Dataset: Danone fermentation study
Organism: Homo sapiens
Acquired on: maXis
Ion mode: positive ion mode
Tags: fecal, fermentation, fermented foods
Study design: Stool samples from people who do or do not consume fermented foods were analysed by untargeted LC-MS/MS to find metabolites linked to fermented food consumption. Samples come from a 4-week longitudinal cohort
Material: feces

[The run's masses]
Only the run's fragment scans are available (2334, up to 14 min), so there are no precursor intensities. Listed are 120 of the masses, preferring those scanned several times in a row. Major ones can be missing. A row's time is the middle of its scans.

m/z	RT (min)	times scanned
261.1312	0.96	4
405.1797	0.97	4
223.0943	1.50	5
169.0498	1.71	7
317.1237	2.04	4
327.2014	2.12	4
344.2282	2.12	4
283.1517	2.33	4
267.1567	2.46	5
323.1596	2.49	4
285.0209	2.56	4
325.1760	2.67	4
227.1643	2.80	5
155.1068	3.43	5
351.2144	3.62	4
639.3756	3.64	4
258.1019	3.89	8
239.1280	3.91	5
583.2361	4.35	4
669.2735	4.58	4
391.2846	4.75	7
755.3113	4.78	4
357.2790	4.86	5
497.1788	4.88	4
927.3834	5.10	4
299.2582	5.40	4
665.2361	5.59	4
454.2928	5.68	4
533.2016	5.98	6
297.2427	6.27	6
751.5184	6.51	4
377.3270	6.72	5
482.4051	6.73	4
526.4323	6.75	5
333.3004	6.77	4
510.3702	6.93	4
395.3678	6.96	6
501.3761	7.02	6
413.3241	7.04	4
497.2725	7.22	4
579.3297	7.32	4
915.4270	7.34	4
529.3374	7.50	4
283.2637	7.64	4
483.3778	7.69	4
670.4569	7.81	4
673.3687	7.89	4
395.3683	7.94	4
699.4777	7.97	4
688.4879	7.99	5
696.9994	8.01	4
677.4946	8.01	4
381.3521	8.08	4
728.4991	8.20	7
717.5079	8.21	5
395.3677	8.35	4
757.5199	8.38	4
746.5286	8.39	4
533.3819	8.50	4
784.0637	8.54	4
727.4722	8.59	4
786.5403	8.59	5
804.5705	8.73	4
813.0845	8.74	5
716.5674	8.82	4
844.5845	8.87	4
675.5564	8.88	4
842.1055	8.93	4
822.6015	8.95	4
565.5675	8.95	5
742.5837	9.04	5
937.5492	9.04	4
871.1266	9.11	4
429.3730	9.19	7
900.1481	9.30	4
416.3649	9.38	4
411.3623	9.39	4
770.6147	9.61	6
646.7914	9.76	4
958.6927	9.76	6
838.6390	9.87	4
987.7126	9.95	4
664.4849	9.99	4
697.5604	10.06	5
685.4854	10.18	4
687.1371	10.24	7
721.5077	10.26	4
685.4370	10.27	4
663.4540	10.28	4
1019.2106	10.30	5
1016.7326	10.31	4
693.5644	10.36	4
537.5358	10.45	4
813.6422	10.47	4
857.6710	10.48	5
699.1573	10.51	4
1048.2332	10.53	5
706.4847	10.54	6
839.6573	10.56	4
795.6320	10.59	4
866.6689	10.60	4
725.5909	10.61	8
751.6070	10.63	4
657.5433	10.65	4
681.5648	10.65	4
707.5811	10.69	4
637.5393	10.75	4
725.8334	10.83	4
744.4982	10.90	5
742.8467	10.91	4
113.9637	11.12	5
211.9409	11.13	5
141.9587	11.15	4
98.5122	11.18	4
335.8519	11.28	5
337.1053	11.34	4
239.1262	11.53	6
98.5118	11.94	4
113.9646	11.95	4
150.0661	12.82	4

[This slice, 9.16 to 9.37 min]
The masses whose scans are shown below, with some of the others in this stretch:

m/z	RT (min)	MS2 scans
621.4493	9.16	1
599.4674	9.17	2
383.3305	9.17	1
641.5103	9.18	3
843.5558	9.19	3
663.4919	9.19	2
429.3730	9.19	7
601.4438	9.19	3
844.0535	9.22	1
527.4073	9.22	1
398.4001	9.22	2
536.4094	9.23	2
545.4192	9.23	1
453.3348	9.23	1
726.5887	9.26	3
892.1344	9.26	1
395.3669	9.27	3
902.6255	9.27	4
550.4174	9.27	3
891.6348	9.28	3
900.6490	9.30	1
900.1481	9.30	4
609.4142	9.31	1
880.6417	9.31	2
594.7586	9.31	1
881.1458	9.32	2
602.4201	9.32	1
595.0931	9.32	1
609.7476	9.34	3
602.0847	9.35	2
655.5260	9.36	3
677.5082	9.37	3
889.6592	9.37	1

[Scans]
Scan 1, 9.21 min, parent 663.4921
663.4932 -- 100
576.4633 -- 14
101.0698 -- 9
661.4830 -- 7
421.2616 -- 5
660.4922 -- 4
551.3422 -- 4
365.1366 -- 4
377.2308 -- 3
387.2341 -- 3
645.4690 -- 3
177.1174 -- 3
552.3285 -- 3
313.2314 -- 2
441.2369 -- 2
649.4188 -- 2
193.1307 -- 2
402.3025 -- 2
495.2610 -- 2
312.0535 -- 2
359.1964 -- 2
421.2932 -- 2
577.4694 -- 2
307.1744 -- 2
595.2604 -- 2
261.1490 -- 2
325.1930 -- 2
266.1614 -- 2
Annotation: Best ion formula, uncertain: C36H68N2NaO7+. A better scan would help confirm this.

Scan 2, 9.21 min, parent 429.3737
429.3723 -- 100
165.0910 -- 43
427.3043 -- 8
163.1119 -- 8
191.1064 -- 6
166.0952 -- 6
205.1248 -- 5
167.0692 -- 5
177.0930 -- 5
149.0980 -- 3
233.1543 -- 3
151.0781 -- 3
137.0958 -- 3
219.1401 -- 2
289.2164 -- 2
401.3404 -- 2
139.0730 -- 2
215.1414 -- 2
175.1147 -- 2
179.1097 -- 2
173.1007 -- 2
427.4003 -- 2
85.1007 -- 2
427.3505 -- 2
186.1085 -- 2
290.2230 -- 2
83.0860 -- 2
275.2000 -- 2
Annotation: Composition C29H49O2+; not identified further. A better scan would help confirm this.

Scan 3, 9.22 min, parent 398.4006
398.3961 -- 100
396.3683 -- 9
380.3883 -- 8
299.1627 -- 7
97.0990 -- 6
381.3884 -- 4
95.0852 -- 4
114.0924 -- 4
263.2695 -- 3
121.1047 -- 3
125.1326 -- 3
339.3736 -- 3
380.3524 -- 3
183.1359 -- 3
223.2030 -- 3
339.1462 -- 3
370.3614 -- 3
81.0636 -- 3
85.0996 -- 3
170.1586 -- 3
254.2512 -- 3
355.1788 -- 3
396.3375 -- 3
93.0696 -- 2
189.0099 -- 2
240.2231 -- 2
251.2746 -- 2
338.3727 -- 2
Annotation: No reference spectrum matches. Formula: undetermined. Fragments with one fitting formula: 125.1326 C9H17+, 95.0852 C7H11+, 93.0696 C7H9+.

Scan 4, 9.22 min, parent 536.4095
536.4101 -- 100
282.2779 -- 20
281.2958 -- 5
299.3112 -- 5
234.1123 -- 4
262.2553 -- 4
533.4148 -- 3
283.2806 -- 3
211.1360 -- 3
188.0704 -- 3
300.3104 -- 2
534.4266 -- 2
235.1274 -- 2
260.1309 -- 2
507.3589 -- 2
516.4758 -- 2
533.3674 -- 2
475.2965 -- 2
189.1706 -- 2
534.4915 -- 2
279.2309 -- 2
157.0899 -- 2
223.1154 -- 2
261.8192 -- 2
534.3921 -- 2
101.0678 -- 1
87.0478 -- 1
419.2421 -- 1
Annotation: Best ion formula, uncertain: C35H54NO3+. A better scan would help confirm this.

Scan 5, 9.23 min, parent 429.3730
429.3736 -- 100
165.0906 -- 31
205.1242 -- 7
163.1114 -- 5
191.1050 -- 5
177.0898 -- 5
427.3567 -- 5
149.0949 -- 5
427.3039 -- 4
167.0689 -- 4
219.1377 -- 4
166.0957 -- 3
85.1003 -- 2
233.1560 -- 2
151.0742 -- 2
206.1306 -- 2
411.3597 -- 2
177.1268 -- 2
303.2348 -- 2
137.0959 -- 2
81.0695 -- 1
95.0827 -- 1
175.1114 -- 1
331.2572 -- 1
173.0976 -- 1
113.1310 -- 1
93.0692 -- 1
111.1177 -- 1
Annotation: Composition C29H49O2+; not identified further. A better scan would help confirm this.

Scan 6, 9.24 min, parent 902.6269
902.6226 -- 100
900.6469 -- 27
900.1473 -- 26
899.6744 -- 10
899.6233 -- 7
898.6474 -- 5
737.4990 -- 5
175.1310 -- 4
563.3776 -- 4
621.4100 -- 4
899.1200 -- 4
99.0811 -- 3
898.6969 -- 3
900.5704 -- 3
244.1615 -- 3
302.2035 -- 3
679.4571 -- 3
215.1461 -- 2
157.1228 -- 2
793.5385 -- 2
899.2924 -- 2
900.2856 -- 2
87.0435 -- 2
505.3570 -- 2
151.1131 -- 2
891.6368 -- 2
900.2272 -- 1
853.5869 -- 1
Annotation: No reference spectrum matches. Formula: undetermined. Fragments with one fitting formula: 157.1228 C9H17O2+, 99.0811 C6H11O+, 87.0435 C4H7O2+.

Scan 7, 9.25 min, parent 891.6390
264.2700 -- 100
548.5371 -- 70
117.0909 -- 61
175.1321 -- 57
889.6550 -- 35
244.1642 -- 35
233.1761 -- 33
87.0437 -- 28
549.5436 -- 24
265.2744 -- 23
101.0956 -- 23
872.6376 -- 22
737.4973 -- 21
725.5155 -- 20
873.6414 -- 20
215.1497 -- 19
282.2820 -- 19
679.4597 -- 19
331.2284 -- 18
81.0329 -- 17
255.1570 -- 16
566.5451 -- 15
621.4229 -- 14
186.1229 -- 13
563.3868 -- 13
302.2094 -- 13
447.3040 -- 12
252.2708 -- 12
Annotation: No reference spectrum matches. Formula: undetermined. Fragments with one fitting formula: 117.0909 C6H13O2+, 87.0437 C4H7O2+.

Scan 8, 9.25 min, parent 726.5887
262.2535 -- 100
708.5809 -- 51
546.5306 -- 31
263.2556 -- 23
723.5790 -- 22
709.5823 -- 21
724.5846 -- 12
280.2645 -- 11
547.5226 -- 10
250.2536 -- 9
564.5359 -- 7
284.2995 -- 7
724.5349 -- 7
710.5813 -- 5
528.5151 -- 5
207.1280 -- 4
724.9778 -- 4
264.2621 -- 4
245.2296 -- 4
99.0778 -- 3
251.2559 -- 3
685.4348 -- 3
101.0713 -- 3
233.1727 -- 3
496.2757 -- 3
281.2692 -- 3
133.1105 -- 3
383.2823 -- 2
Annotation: Assigned product ions: 708.5809 C42H78NO7+, 564.5359 C36H70NO3+, 547.5226 C40H67+, 280.2645 C18H34NO+, 262.2535 C18H32N+, 250.2536 C17H32N+. Tentatively the lipid HexCer 36:2;O2 (C42H79NO8, [M+H]+).

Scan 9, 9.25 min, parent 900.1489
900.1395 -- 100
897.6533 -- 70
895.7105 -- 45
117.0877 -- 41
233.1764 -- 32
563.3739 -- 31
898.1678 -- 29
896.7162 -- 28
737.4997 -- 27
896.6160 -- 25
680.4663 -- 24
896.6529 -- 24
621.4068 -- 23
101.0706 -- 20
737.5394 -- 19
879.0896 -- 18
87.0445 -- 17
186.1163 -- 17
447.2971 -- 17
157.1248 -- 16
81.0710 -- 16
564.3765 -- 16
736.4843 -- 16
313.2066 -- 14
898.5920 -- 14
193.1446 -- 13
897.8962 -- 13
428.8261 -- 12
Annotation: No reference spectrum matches. Formula: undetermined. Fragments with one fitting formula: 101.0706 C4H9N2O+, 87.0445 C4H7O2+.

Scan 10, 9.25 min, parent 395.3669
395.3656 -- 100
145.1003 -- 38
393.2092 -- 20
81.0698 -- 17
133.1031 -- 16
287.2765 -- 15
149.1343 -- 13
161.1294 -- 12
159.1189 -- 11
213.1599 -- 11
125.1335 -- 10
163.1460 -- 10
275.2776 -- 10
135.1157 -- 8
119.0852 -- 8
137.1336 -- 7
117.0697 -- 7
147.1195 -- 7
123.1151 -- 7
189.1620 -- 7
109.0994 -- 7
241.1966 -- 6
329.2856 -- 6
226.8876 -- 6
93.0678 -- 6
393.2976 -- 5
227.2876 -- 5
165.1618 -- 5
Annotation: Peaks explained: 125.1335 C9H17+, 81.0698 C6H9+. Best ion formula, uncertain: C29H47+.

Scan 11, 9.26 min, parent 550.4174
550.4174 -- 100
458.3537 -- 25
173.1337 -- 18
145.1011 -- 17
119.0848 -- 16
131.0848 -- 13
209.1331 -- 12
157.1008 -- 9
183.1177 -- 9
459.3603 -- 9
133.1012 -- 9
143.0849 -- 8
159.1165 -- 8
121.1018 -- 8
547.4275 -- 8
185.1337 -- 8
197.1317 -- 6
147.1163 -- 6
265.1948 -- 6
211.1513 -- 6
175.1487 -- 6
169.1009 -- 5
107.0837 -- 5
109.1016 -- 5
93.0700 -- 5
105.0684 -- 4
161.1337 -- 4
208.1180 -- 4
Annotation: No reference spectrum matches. Formula: undetermined. Fragments with one fitting formula: 159.1165 C12H15+, 157.1008 C12H13+, 145.1011 C11H13+, 143.0849 C11H11+, 133.1012 C10H13+.

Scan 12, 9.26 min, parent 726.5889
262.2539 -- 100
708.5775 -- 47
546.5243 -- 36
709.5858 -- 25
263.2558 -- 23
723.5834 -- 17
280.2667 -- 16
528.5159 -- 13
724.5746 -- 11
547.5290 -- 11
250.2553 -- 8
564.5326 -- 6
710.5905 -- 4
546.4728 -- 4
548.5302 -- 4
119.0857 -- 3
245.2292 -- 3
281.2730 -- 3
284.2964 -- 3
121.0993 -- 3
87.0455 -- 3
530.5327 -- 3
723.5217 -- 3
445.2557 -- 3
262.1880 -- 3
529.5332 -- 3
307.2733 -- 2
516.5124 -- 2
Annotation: Fragment formulas: 708.5775 C42H78NO7+, 546.5243 C36H68NO2+, 262.2539 C18H32N+. Tentatively the lipid HexCer 36:2;O2 (C42H79NO8, [M+H]+).

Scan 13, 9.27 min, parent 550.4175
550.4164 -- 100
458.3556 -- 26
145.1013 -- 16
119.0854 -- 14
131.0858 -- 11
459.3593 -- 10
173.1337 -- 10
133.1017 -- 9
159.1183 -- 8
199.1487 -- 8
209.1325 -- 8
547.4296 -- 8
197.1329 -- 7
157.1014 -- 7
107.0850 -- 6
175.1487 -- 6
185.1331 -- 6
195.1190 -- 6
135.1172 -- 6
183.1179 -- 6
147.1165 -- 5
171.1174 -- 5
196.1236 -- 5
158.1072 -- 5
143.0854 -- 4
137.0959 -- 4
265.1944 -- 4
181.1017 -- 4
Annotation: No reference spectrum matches. Formula: undetermined. Fragments with one fitting formula: 157.1014 C12H13+, 145.1013 C11H13+, 133.1017 C10H13+, 131.0858 C10H11+, 119.0854 C9H11+.

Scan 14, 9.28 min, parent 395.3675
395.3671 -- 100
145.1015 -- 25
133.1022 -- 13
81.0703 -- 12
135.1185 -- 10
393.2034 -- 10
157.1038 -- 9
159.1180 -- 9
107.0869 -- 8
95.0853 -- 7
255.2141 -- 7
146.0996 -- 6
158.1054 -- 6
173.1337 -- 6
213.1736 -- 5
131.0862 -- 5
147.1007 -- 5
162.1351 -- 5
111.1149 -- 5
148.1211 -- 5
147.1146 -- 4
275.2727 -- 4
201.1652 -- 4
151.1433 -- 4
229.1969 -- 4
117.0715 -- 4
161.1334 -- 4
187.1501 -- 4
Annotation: Peaks explained: 145.1015 C11H13+, 133.1022 C10H13+, 81.0703 C6H9+. Composition C29H47+; not identified further.

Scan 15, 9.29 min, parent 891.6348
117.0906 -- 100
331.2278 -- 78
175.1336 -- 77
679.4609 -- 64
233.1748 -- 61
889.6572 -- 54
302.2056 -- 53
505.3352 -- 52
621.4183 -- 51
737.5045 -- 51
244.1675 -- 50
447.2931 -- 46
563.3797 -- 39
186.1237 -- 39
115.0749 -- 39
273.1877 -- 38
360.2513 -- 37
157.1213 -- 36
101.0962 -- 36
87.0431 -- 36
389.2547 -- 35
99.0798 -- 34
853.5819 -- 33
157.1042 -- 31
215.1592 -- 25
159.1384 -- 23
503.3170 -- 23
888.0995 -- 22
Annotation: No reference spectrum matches. Formula: undetermined. Fragments with one fitting formula: 159.1384 C9H19O2+, 101.0962 C6H13O+.

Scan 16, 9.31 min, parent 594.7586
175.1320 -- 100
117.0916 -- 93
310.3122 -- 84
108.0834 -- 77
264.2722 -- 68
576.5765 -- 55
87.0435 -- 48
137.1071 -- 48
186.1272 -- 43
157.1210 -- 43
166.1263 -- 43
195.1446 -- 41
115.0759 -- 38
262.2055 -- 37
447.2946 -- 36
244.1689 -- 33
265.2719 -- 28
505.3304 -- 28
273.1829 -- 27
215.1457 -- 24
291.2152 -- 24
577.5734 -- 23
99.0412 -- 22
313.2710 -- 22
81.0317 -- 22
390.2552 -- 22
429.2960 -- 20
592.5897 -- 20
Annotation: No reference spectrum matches. Formula: undetermined. Fragments with one fitting formula: 137.1071 C8H13N2+, 117.0916 C6H13O2+, 115.0759 C6H11O2+, 87.0435 C4H7O2+.

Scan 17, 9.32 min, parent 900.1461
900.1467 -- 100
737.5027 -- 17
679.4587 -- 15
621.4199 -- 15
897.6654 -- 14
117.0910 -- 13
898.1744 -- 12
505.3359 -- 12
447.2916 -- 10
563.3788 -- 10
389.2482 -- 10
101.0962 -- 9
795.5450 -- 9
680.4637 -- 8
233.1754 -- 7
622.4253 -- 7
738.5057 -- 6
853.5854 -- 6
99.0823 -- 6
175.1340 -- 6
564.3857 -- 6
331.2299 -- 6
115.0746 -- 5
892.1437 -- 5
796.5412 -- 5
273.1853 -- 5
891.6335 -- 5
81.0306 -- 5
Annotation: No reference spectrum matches. Formula: undetermined. Fragments with one fitting formula: 117.0910 C6H13O2+, 101.0962 C6H13O+.

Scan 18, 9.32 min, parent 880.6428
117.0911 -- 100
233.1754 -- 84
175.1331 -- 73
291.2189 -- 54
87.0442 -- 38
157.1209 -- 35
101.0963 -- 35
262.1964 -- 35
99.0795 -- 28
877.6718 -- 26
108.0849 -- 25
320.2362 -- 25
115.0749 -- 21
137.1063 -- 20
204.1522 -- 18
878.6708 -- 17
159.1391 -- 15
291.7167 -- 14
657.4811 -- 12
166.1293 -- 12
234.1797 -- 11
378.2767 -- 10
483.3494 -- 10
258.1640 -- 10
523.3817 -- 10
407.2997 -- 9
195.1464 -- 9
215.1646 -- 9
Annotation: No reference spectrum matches. Formula: undetermined. Fragments with one fitting formula: 117.0911 C6H13O2+, 101.0963 C6H13O+, 87.0442 C4H7O2+.

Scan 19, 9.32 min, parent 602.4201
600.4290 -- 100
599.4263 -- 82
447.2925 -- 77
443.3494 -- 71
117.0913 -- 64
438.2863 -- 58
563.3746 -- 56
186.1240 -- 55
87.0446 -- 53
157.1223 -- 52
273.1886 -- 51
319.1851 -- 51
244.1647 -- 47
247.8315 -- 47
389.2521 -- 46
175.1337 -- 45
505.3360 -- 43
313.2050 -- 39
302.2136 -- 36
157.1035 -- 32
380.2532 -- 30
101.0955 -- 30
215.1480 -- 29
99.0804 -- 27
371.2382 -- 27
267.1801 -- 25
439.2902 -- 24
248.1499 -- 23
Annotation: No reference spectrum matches. Formula: undetermined. Fragments with one fitting formula: 157.1223 C9H17O2+, 117.0913 C6H13O2+, 99.0804 C6H11O+, 87.0446 C4H7O2+.

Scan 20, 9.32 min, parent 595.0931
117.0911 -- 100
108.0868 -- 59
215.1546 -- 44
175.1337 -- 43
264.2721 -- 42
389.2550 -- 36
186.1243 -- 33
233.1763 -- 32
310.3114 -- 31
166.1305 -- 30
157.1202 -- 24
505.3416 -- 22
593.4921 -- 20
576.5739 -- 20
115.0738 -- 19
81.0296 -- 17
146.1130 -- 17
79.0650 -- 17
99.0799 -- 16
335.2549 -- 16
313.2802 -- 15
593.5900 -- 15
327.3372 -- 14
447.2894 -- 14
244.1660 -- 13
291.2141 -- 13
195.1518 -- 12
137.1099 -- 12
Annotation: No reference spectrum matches. Formula: undetermined. Fragments with one fitting formula: 117.0911 C6H13O2+.

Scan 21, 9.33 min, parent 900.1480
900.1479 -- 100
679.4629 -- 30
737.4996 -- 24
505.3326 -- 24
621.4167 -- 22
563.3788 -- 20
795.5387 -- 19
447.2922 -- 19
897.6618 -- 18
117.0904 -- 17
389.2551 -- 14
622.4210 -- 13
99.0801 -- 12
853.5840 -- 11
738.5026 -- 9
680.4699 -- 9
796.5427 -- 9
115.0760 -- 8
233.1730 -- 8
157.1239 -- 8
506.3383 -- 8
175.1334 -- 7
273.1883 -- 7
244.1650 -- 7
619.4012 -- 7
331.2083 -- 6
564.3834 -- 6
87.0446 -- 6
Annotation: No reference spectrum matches. Formula: undetermined. Fragments with one fitting formula: 115.0760 C6H11O2+, 87.0446 C4H7O2+.

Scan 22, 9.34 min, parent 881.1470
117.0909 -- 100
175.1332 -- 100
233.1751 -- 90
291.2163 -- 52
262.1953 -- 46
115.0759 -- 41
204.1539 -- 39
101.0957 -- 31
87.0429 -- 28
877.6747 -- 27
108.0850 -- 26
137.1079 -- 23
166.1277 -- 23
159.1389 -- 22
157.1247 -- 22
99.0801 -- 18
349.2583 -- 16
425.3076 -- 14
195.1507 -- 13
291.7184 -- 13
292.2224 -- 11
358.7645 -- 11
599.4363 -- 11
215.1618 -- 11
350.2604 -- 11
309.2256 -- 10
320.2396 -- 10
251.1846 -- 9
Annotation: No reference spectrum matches. Formula: undetermined. Fragments with one fitting formula: 137.1079 C8H13N2+, 117.0909 C6H13O2+, 115.0759 C6H11O2+.

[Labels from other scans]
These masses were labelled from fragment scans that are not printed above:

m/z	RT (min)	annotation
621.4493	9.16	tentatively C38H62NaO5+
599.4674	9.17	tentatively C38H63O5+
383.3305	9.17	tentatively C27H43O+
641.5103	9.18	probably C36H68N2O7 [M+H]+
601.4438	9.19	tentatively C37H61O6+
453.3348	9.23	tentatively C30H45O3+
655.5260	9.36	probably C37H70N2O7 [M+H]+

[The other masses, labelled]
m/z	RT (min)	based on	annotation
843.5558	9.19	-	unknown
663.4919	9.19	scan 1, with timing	probably [M+Na]+ of the molecule that gives 641.5103 (C36H68N2O7)
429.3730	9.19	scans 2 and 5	probably C29H49O2+
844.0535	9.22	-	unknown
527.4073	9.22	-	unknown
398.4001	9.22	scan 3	unknown
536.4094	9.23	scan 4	tentatively C35H54NO3+
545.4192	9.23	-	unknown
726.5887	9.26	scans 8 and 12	tentatively HexCer 36:2;O2, C42H79NO8 [M+H]+
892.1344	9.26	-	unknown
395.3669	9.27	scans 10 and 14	tentatively C29H47+
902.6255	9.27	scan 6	unknown
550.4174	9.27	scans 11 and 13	unknown
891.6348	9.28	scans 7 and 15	unknown
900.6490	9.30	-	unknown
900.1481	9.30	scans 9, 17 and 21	unknown
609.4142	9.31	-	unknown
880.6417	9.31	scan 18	unknown
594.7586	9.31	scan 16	unknown
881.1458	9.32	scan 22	unknown
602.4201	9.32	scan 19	unknown
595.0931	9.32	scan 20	unknown
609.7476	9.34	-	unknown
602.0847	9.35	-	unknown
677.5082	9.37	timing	probably [M+Na]+ of the molecule that gives 655.5260 (C37H70N2O7)
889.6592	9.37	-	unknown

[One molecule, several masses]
- At 9.18 min, 2 masses probably come from one molecule, C36H68N2O7: 641.5103 [M+H]+ and 663.4919 [M+Na]+.
- At 9.36 min, 2 masses probably come from one molecule, C37H70N2O7: 655.5260 [M+H]+ and 677.5082 [M+Na]+.